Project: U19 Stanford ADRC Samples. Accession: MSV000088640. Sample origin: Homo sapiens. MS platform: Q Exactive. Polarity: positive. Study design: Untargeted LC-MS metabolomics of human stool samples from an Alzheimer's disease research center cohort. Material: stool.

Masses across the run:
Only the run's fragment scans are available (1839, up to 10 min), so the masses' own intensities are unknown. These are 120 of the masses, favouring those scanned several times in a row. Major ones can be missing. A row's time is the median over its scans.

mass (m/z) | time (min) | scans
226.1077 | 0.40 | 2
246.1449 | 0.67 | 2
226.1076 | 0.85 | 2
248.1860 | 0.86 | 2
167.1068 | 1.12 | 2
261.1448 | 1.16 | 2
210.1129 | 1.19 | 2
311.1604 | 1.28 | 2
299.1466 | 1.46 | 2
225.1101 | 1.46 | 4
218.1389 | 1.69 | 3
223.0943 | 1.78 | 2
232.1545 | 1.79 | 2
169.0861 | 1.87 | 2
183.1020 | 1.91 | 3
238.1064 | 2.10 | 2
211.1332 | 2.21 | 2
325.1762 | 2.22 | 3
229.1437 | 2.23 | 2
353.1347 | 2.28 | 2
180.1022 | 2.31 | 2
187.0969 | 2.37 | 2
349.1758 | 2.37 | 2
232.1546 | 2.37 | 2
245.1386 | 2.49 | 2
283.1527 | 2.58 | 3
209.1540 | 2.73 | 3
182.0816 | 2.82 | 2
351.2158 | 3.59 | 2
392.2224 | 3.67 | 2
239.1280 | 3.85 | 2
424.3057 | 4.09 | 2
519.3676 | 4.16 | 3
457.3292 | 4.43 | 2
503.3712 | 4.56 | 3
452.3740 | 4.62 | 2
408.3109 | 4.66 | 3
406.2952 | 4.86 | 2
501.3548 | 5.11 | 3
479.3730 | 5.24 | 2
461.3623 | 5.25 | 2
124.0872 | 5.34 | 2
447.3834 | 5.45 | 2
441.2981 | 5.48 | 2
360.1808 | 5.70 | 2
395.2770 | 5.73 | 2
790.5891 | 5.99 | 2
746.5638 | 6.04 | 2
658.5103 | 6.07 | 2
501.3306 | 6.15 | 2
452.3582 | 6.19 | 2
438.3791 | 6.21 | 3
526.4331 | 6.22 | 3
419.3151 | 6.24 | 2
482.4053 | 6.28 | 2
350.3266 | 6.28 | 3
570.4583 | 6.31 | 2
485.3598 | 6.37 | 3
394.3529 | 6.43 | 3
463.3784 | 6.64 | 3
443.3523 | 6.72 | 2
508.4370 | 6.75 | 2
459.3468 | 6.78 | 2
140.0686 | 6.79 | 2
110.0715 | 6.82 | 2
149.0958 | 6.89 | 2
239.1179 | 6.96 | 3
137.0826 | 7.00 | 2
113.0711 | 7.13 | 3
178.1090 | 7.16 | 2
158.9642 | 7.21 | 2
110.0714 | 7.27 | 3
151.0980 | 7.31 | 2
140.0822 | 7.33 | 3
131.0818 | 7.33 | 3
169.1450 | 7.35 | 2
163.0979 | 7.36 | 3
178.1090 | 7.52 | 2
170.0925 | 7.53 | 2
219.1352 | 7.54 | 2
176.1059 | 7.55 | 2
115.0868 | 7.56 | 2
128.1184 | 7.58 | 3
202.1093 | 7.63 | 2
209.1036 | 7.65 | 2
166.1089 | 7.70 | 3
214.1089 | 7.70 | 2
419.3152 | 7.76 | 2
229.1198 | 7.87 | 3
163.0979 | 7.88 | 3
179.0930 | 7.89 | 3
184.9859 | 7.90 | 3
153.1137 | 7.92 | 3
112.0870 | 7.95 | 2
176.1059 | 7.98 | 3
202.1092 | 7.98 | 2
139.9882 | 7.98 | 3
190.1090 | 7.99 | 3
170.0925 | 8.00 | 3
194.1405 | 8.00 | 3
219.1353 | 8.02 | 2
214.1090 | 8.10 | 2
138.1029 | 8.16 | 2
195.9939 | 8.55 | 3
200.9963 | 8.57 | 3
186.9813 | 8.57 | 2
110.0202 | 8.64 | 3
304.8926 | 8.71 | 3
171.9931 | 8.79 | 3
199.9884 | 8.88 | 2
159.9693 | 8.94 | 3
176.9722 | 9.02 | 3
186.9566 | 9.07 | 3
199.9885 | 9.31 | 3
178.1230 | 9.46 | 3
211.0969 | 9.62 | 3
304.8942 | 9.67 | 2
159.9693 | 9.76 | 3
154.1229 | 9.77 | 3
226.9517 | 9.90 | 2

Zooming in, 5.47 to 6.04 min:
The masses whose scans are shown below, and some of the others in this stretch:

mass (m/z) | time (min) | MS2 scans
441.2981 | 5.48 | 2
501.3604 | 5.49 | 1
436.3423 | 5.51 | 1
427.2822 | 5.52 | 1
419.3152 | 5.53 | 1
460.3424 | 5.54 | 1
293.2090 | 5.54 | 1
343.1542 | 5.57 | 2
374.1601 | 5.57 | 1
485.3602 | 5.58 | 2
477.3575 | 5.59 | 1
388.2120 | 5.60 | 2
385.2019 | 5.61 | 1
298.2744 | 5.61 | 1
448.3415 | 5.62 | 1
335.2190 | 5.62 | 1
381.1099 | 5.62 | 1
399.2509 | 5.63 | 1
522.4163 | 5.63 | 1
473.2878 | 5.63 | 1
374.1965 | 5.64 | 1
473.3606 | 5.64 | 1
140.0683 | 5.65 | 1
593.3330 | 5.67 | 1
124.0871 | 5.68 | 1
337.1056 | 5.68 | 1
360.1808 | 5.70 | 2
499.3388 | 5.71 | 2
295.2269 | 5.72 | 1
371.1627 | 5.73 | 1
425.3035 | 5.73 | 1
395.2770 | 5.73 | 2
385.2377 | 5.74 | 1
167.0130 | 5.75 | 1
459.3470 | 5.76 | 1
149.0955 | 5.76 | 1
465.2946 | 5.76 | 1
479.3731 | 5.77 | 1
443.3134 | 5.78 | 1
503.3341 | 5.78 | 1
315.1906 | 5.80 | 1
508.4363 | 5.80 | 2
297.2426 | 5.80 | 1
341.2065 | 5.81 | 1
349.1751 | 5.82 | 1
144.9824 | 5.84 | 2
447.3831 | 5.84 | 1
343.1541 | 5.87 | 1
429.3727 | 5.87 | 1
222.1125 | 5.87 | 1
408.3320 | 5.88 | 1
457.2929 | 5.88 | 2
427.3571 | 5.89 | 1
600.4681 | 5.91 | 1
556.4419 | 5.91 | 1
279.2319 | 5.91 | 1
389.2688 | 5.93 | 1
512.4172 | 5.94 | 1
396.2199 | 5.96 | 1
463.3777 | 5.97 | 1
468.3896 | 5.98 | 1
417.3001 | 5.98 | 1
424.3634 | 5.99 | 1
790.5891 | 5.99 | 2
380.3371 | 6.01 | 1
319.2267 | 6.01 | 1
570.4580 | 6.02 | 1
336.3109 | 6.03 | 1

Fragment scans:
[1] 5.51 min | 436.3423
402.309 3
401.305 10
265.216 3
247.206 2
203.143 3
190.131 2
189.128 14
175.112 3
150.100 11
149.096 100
Likely formula C26H42O4 ([M+NH4]+, ion C26H46NO4+). Confidence 0.99.
Assigned peaks: m/z 149.096 C10H13O+; m/z 189.128 C13H17O+; m/z 401.305 C26H41O3+ (H2O + NH3 lost)

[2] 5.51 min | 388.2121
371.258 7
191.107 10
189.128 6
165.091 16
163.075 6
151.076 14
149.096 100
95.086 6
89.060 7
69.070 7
Ion formula C22H30NO5+; adduct and structure open. Confidence 0.91.
Assigned peaks: m/z 69.070 C5H9+; m/z 95.086 C7H11+; m/z 149.096 C10H13O+; m/z 151.076 C9H11O2+; m/z 163.075 C10H11O2+; m/z 165.091 C10H13O2+; m/z 189.128 C13H17O+; m/z 191.107 C12H15O2+

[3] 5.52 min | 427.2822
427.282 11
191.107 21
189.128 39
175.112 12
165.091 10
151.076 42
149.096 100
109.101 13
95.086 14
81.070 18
Formula candidates: C20H44O7P+ 0.24; C25H40NaO4+ 0.15. Small ions: 149.096 C10H13O+, 109.101 C8H13+, 95.086 C7H11+, 81.070 C6H9+.

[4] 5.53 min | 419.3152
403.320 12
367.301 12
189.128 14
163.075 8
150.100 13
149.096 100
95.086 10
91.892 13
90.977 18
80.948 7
Comes out with scan 1, and together they fit one molecule, C26H42O4, as [M+NH4]+ there and [M+H]+ here. That would make the ion C26H43O4+.
Assigned peaks: m/z 95.086 C7H11+; m/z 149.096 C10H13O+; m/z 163.075 C10H11O2+; m/z 189.128 C13H17O+
Chance of each structure for C26H42O4 [M+H]+: Maxacalcitol, C=C1C(=CC=C2CCCC3(C)C2CCC3C(C)OCCC(C)(C)O)CC(O)CC1O (10%); not listed (90%)

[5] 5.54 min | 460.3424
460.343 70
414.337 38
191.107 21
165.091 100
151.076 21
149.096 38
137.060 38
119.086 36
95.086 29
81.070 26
Tentative composition C28H46NO4+. Confidence 0.83.
Assigned peaks: m/z 81.070 C6H9+; m/z 95.086 C7H11+; m/z 119.086 C9H11+; m/z 137.060 C8H9O2+; m/z 149.096 C10H13O+; m/z 151.076 C9H11O2+; m/z 165.091 C10H13O2+; m/z 191.107 C12H15O2+; m/z 414.337 C27H44NO2+ (CH2O2 lost); m/z 460.343 C28H46NO4+ (precursor)

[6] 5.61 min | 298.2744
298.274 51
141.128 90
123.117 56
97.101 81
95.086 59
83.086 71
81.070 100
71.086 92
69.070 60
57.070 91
Ion formula C18H36NO2+; adduct and structure open. Confidence 1.00. Class: Fatty Acyls.
Assigned peaks: m/z 57.070 C4H9+; m/z 69.070 C5H9+; m/z 71.086 C5H11+; m/z 81.070 C6H9+; m/z 83.086 C6H11+; m/z 95.086 C7H11+; m/z 97.101 C7H13+; m/z 123.117 C9H15+; m/z 141.128 C9H17O+; m/z 298.274 C18H36NO2+ (precursor)

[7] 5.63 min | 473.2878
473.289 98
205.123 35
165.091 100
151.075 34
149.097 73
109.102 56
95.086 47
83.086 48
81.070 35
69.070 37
Small ions: 149.097 C10H13O+, 109.102 C8H13+, 95.086 C7H11+, 83.086 C6H11+, 81.070 C6H9+, 69.070 C5H9+.

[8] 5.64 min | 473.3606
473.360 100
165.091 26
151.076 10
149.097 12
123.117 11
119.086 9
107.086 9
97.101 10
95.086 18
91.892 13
Small ions: 151.076 C9H11O2+, 149.097 C10H13O+, 123.117 C9H15+, 119.086 C9H11+, 107.086 C8H11+, 97.101 C7H13+, 95.086 C7H11+.

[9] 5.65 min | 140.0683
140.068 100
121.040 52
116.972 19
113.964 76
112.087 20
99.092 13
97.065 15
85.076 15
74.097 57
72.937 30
No annotation.

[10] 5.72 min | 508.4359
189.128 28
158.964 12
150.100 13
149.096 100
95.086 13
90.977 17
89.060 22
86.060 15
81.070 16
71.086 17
Tentative composition C31H58NO4+. Confidence 0.51.
Assigned peaks: m/z 71.086 C5H11+; m/z 81.070 C6H9+; m/z 86.060 C4H8NO+; m/z 95.086 C7H11+; m/z 149.096 C10H13O+; m/z 189.128 C13H17O+

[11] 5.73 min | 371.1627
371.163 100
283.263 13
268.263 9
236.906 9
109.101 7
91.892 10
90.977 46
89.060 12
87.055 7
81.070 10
Likely metal adduct ion. This scan alone may not settle the call. Confidence 0.84.

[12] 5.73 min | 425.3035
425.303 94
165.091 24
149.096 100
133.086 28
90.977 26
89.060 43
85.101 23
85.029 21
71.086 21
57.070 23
Formula candidates: C21H46O6P+ 0.58. If right, neutral C21H45O6P, [M+H]+. Assuming C21H46O6P+: fragments: 165.091 C10H13O2+, 149.096 C10H13O+, 85.101 C6H13+, 85.029 C4H5O2+, 71.086 C5H11+, 57.070 C4H9+.

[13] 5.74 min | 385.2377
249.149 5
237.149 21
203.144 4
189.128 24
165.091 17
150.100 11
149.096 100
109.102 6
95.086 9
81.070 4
Likely formula C24H32O4 ([M+H]+, ion C24H33O4+). Confidence 0.80.
Assigned peaks: m/z 81.070 C6H9+; m/z 95.086 C7H11+; m/z 109.102 C8H13+; m/z 149.096 C10H13O+; m/z 165.091 C10H13O2+; m/z 189.128 C13H17O+; m/z 237.149 C14H21O3+; m/z 249.149 C15H21O3+

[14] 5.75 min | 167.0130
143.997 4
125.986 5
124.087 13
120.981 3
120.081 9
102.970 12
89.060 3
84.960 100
Likely inorganic or metal-containing ion. Confidence 0.80.

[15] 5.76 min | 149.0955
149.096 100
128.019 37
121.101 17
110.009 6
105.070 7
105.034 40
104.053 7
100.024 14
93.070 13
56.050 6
Tentative composition C10H13O+. May be an in-source fragment.

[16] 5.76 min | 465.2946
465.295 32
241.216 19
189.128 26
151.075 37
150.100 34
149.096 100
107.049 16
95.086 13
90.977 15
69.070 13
Formula candidates: C25H41N2O6+ 0.09. Small ions: 149.096 C10H13O+, 107.049 C7H7O+, 95.086 C7H11+, 69.070 C5H9+.

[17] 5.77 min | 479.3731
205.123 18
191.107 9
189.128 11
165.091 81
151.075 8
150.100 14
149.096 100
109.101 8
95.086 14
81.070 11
Likely formula C29H50O5 ([M+H]+, ion C29H51O5+). Confidence 0.96. Class: Prenol lipids.
Assigned peaks: m/z 81.070 C6H9+; m/z 95.086 C7H11+; m/z 109.101 C8H13+; m/z 149.096 C10H13O+; m/z 151.075 C9H11O2+; m/z 165.091 C10H13O2+; m/z 189.128 C13H17O+; m/z 191.107 C12H15O2+; m/z 205.123 C13H17O2+

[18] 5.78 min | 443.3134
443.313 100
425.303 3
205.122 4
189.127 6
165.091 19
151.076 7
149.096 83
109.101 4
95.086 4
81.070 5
Tentative composition C26H44NaO4+. Confidence 0.51.
Assigned peaks: m/z 81.070 C6H9+; m/z 95.086 C7H11+; m/z 109.101 C8H13+; m/z 149.096 C10H13O+; m/z 151.076 C9H11O2+; m/z 165.091 C10H13O2+; m/z 189.127 C13H17O+; m/z 205.122 C13H17O2+; m/z 425.303 C26H42NaO3+ (H2O lost); m/z 443.313 C26H44NaO4+ (precursor)
Chance of each structure for C26H44O4 [M+Na]+: CC(CCO)CCCC(C)(C)C1=CC(=O)C(C(C)(C)CCCC(C)CCO)=CC1=O (11%); not listed (89%)

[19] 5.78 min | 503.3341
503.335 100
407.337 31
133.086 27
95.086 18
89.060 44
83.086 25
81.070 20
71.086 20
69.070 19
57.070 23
Tentative composition C28H48NaO6+. This scan alone may not settle the call. Confidence 0.72.
Assigned peaks: m/z 57.070 C4H9+; m/z 69.070 C5H9+; m/z 71.086 C5H11+; m/z 81.070 C6H9+; m/z 83.086 C6H11+; m/z 95.086 C7H11+; m/z 503.335 C28H48NaO6+ (precursor)

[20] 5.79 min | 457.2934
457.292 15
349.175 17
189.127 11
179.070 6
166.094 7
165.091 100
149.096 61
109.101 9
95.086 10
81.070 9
Tentative composition C26H42NaO5+. This scan alone may not settle the call. Confidence 0.68.
Assigned peaks: m/z 81.070 C6H9+; m/z 95.086 C7H11+; m/z 109.101 C8H13+; m/z 149.096 C10H13O+; m/z 165.091 C10H13O2+; m/z 179.070 C10H11O3+; m/z 189.127 C13H17O+; m/z 457.292 C26H42NaO5+ (precursor)

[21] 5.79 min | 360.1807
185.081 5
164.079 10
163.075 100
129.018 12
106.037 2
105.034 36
[M+NH4]+ of C20H22O5; best candidate, uncertain: Di(propylene glycol) dibenzoate, CC(COCC(C)OC(=O)c1ccccc1)OC(=O)c1ccccc1. Confidence 0.62. Class: Benzene and substituted derivatives.
Assigned peaks: m/z 105.034 C7H5O+; m/z 129.018 C5H5O4+; m/z 163.075 C10H11O2+; m/z 185.081 C9H13O4+
Chance of each structure for C20H22O5 [M+NH4]+: Di(propylene glycol) dibenzoate, CC(COCC(C)OC(=O)c1ccccc1)OC(=O)c1ccccc1 (62%); 2-(2-benzoyloxypropoxy)propyl benzoate, CC(COC(=O)c1ccccc1)OCC(C)OC(=O)c1ccccc1 (14%); 2-(1-benzoyloxypropan-2-yloxy)propyl benzoate, CC(COC(=O)c1ccccc1)OC(C)COC(=O)c1ccccc1 (6%); 3-(3-benzoyloxypropoxy)propyl benzoate, O=C(OCCCOCCCOC(=O)c1ccccc1)c1ccccc1 (4%); not listed (14%)

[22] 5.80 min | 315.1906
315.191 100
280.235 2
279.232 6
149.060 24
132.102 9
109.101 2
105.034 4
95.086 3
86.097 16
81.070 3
Formula candidates: C15H27N2O5+ 0.09. Small ions: 132.102 C6H14NO2+, 109.101 C8H13+, 95.086 C7H11+, 86.097 C5H12N+, 81.070 C6H9+.

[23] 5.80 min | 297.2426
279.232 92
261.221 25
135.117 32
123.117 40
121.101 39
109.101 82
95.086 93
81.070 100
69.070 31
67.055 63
Ion formula C18H33O3+; adduct and structure open. Confidence 1.00.
Assigned peaks: m/z 67.055 C5H7+; m/z 69.070 C5H9+; m/z 81.070 C6H9+; m/z 95.086 C7H11+; m/z 109.101 C8H13+; m/z 121.101 C9H13+; m/z 123.117 C9H15+; m/z 135.117 C10H15+; m/z 261.221 C18H29O+ (2 H2O lost); m/z 279.232 C18H31O2+ (H2O lost)

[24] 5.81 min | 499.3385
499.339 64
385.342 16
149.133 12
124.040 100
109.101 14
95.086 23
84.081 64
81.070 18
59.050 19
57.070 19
Small ions: 149.133 C11H17+, 124.040 C6H6NO2+, 109.101 C8H13+, 95.086 C7H11+, 84.081 C5H10N+, 81.070 C6H9+, 59.050 C3H7O+, 57.070 C4H9+.

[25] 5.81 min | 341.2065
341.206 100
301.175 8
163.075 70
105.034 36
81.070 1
Formula candidates: C17H29N2O5+ 0.48.

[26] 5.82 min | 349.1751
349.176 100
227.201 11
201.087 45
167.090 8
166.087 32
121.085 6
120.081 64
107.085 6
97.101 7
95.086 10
Small ions: 120.081 C8H10N+, 107.085 C8H11+, 97.101 C7H13+, 95.086 C7H11+.

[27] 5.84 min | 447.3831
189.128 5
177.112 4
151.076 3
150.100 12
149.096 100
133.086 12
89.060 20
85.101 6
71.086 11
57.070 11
Tentative composition C29H51O3+. Confidence 0.72.
Assigned peaks: m/z 57.070 C4H9+; m/z 71.086 C5H11+; m/z 85.101 C6H13+; m/z 149.096 C10H13O+; m/z 189.128 C13H17O+
Chance of each structure for C29H50O3 [M+H]+: Cc1c(C)c2c(c(C)c1O)CCC(C)(CCCC(C)CCCC(C)CCCC(C)(C)O)O2 (7%); Cc1c(C)c2c(c(C)c1O)CCC(C)(CCCC(C)CCCC(C)CCC(O)C(C)C)O2 (6%); Tocopherylquinone, CC1=C(C)C(=O)C(CCC(C)(O)CCCC(C)CCCC(C)CCCC(C)C)=C(C)C1=O (5%); 13-hydroxy-alpha-tocopherol, Cc1c(C)c2c(c(C)c1O)CCC(C)(CCCC(C)CCCC(C)CCCC(C)CO)O2 (5%); not listed (77%)

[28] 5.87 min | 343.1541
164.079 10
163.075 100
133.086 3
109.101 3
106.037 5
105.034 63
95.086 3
Ion formula C20H23O5+; adduct and structure open. Confidence 1.00. Class: Benzene and substituted derivatives.
Assigned peaks: m/z 105.034 C7H5O+; m/z 163.075 C10H11O2+

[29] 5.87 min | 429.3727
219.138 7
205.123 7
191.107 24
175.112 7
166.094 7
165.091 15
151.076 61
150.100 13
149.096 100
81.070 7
Ion formula C29H49O2+; adduct and structure open. Confidence 0.99.
Assigned peaks: m/z 81.070 C6H9+; m/z 149.096 C10H13O+; m/z 151.076 C9H11O2+; m/z 165.091 C10H13O2+; m/z 175.112 C12H15O+; m/z 191.107 C12H15O2+; m/z 205.123 C13H17O2+; m/z 219.138 C14H19O2+

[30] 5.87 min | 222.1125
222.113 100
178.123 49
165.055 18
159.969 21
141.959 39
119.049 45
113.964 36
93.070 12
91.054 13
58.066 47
Ion formula C12H16NO3+; adduct and structure open. Confidence 1.00.
Assigned peaks: m/z 58.066 C3H8N+; m/z 91.054 C7H7+; m/z 93.070 C7H9+; m/z 119.049 C8H7O+; m/z 165.055 C9H9O3+ (C3H7N lost); m/z 178.123 C11H16NO+ (CO2 lost); m/z 222.113 C12H16NO3+ (precursor)

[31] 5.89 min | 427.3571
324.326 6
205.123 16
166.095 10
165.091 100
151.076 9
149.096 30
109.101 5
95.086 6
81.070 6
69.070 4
Ion formula C29H47O2+; adduct and structure open. Confidence 1.00. Class: Prenol lipids.
Assigned peaks: m/z 69.070 C5H9+; m/z 81.070 C6H9+; m/z 95.086 C7H11+; m/z 109.101 C8H13+; m/z 149.096 C10H13O+; m/z 151.076 C9H11O2+; m/z 165.091 C10H13O2+; m/z 205.123 C13H17O2+
Chance of each structure for C29H46O2 [M+H]+: CC(C)=CCCC(C)=CCCC(C)CCCC1(C)CCc2c(C)c(O)c(C)c(C)c2O1 (46%); CC(C)=CCCC(C)=CCCC(C)=CCCC(C)CCc1c(C)c(O)c(C)c(C)c1O (6%); not listed (48%)

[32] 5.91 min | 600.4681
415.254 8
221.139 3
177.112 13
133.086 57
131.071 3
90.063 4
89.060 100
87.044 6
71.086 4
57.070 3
Likely Polidocanol, CCCCCCCCCCCCOCCOCCOCCOCCOCCOCCOCCOCCOCCO or a close isomer (C30H62O10, [M+NH4]+). Confidence 0.86. Class: Organooxygen compounds.
Assigned peaks: m/z 87.044 C4H7O2+; m/z 89.060 C4H9O2+; m/z 133.086 C6H13O3+; m/z 177.112 C8H17O4+; m/z 415.254 C18H39O10+

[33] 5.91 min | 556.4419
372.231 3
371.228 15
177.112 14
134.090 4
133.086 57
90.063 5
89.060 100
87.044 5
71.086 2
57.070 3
Likely Octaethylene glycol monododecyl ether, CCCCCCCCCCCCOCCOCCOCCOCCOCCOCCOCCOCCO or a close isomer (C28H58O9, [M+NH4]+). Confidence 0.74. Class: Organooxygen compounds.
Assigned peaks: m/z 87.044 C4H7O2+; m/z 89.060 C4H9O2+; m/z 133.086 C6H13O3+; m/z 177.112 C8H17O4+; m/z 371.228 C16H35O9+

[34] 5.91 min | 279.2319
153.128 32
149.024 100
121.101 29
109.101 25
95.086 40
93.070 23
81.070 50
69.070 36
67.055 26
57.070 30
Ion formula C18H31O2+; adduct and structure open. Confidence 1.00. Class: Fatty Acyls.
Assigned peaks: m/z 57.070 C4H9+; m/z 67.055 C5H7+; m/z 69.070 C5H9+; m/z 81.070 C6H9+; m/z 93.070 C7H9+; m/z 95.086 C7H11+; m/z 109.101 C8H13+; m/z 121.101 C9H13+; m/z 153.128 C10H17O+

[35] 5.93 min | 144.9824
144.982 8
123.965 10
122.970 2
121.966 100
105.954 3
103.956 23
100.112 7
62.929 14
Likely inorganic or metal-containing ion. Confidence 0.80.

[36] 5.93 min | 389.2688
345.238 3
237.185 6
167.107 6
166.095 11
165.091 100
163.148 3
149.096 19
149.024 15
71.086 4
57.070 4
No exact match. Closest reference: 5'-Carboxy-alpha-chromanol, Cc1c(C)c2c(c(C)c1O)CCC(C)(CCCC(C)C(=O)O)O2 ([M+H]+ 321.2060), shifted by +68.0626 (+C5H8). Likely C24H36O4, observed as [M+H]+. The link is tentative.
Assigned peaks: m/z 57.070 C4H9+; m/z 163.148 C12H19+; m/z 165.091 C10H13O2+

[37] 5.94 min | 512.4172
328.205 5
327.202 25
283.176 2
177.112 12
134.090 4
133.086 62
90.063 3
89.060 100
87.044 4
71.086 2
Likely formula C26H54O8 ([M+NH4]+, ion C26H58NO8+). Confidence 0.96. Class: Organooxygen compounds.
Assigned peaks: m/z 89.060 C4H9O2+; m/z 133.086 C6H13O3+; m/z 177.112 C8H17O4+; m/z 327.202 C14H31O8+

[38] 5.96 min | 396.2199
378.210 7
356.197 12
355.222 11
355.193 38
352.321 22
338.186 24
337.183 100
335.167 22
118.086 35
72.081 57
Formula candidates: C21H34NO4S+ 0.37. Small ions: 118.086 C5H12NO2+, 72.081 C4H10N+.

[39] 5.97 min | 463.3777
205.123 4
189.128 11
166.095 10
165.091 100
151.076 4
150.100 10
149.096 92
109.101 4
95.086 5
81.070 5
Likely formula C29H50O4 ([M+H]+, ion C29H51O4+). Confidence 0.95. Class: Prenol lipids.
Assigned peaks: m/z 81.070 C6H9+; m/z 95.086 C7H11+; m/z 109.101 C8H13+; m/z 149.096 C10H13O+; m/z 151.076 C9H11O2+; m/z 165.091 C10H13O2+; m/z 189.128 C13H17O+; m/z 205.123 C13H17O2+

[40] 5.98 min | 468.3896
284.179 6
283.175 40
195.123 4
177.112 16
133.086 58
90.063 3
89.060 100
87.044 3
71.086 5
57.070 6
Likely formula C24H50O7 ([M+NH4]+, ion C24H54NO7+). Confidence 0.83. Class: Organooxygen compounds.
Assigned peaks: m/z 57.070 C4H9+; m/z 71.086 C5H11+; m/z 195.123 C8H19O5+; m/z 283.175 C12H27O7+
Chance of each structure for C24H50O7 [M+NH4]+: Hexaethylene glycol monododecyl ether, CCCCCCCCCCCCOCCOCCOCCOCCOCCOCCO (38%); CCCCCCCCCCC(C)OCCOCCOCCOCCOCCOCCO (in silico) (5%); not listed (57%)

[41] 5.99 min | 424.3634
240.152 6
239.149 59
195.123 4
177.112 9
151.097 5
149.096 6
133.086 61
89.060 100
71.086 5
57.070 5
Likely Laureth-5, CCCCCCCCCCCCOCCOCCOCCOCCOCCO or a close isomer (C22H46O6, [M+NH4]+). Confidence 0.78. Class: Organooxygen compounds.
Assigned peaks: m/z 57.070 C4H9+; m/z 71.086 C5H11+; m/z 149.096 C10H13O+; m/z 151.097 C6H15O4+; m/z 195.123 C8H19O5+; m/z 239.149 C10H23O6+
Chance of each structure for C22H46O6 [M+NH4]+: Laureth-5, CCCCCCCCCCCCOCCOCCOCCOCCOCCO (49%); CCCCCCCCCCC(C)OCCOCCOCCOCCOCCO (17%); CCCCCCCCCC(CC)OCCOCCOCCOCCOCCO (9%); CCCCCCCC(CCCC)OCCOCCOCCOCCOCCO (4%); not listed (21%)

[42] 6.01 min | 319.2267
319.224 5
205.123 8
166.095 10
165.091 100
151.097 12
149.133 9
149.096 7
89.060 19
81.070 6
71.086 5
Likely formula C20H30O3 ([M+H]+, ion C20H31O3+). This scan alone may not settle the call. Confidence 0.87.
Assigned peaks: m/z 71.086 C5H11+; m/z 81.070 C6H9+; m/z 149.096 C10H13O+; m/z 149.133 C11H17+; m/z 165.091 C10H13O2+; m/z 205.123 C13H17O2+; m/z 319.224 C20H31O3+ (precursor)
Chance of each structure for C20H30O3 [M+H]+: CC(=O)C(C)CCCC1(C)CCc2c(C)c(O)c(C)c(C)c2O1 (23%); Cc1c(C)c2c(c(C)c1O)CCC(C)(CC1CC(C)CCO1)O2 (5%); Cc1c(C)c2c(c(C)c1O)CC(C)C(C)(C1CC(C)CCO1)O2 (3%); not listed (69%)

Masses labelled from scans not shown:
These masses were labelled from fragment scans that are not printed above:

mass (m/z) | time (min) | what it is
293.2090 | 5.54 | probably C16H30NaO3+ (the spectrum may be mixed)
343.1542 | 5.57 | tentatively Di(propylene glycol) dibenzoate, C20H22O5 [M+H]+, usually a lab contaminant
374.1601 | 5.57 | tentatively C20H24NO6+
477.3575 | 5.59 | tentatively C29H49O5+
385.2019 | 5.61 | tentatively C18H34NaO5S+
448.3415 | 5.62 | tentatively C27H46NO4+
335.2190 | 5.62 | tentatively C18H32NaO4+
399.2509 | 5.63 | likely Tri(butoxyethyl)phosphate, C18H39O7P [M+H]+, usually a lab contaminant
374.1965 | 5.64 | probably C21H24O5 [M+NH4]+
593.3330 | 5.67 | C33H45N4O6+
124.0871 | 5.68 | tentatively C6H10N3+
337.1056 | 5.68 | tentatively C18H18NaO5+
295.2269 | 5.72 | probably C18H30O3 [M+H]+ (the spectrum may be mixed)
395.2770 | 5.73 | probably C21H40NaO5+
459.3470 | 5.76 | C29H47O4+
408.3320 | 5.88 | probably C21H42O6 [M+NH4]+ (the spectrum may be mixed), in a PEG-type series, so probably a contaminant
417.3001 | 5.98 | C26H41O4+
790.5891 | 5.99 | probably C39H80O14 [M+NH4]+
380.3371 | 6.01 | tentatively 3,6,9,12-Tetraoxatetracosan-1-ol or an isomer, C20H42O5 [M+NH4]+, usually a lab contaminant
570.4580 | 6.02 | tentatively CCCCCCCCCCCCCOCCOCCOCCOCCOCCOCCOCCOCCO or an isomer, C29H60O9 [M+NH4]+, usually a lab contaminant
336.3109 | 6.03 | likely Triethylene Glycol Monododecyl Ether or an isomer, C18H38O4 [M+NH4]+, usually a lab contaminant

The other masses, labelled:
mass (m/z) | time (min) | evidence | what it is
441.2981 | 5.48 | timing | probably [M+Na]+ of the molecule that gives 436.3423 (C26H42O4)
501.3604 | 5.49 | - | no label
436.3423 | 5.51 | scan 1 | probably C26H42O4 [M+NH4]+
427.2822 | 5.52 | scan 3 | no label
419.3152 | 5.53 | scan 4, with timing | probably [M+H]+ of the molecule that gives 436.3423 (C26H42O4)
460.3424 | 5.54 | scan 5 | tentatively C28H46NO4+
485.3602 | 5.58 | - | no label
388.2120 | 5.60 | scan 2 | C22H30NO5+
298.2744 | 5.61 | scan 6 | C18H36NO2+
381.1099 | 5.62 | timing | probably [M+K]+ of the molecule that gives 360.1808 (tentatively Di(propylene glycol) dibenzoate), usually a lab contaminant
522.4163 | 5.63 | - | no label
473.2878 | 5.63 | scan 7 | no label
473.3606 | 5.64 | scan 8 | no label
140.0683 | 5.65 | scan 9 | no label
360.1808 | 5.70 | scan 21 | tentatively Di(propylene glycol) dibenzoate, C20H22O5 [M+NH4]+, usually a lab contaminant
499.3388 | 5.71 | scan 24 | no label
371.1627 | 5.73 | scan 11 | probably a metal adduct ion
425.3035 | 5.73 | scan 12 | no label
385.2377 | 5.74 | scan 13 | probably C24H32O4 [M+H]+
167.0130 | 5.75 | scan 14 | probably an inorganic or metal-containing ion
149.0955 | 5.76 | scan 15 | tentatively C10H13O+
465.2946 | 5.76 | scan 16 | no label
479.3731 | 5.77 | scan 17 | probably C29H50O5 [M+H]+
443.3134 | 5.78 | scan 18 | tentatively C26H44NaO4+
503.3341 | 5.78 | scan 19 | tentatively C28H48NaO6+
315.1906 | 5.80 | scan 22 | no label
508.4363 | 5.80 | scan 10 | tentatively C31H58NO4+
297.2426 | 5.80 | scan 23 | C18H33O3+
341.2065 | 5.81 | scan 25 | no label
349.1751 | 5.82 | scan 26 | no label
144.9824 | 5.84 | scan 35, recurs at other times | probably an inorganic or metal-containing ion (perhaps background, or a peak's tail)
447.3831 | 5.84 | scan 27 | tentatively C29H51O3+
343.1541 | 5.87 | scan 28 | C20H23O5+
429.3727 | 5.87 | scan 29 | C29H49O2+
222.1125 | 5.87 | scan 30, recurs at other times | C12H16NO3+ (perhaps background, or a peak's tail)
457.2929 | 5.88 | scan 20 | tentatively C26H42NaO5+
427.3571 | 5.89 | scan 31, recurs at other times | C29H47O2+ (perhaps background, or a peak's tail)
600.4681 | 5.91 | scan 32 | likely Polidocanol or an isomer, C30H62O10 [M+NH4]+, usually a lab contaminant
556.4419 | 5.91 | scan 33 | likely Octaethylene glycol monododecyl ether or an isomer, C28H58O9 [M+NH4]+, usually a lab contaminant
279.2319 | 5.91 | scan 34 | C18H31O2+
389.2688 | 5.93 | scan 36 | probably C24H36O4 [M+H]+
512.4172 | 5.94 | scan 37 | probably C26H54O8 [M+NH4]+, in a PEG-type series, so probably a contaminant
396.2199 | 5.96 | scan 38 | no label
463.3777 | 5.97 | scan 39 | probably C29H50O4 [M+H]+
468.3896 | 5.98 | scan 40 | probably C24H50O7 [M+NH4]+, in a PEG-type series, so probably a contaminant
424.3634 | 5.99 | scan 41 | likely Laureth-5 or an isomer, C22H46O6 [M+NH4]+, usually a lab contaminant
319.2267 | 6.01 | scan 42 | probably C20H30O3 [M+H]+

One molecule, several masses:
- At 5.51 min, 3 masses probably come from one molecule, C26H42O4: 436.3423 [M+NH4]+, 419.3152 [M+H]+ and 441.2981 [M+Na]+.
- At 5.70 min, 2 masses probably come from one molecule, tentatively Di(propylene glycol) dibenzoate (C20H22O5), usually a lab contaminant: 360.1808 [M+NH4]+ and 381.1099 [M+K]+.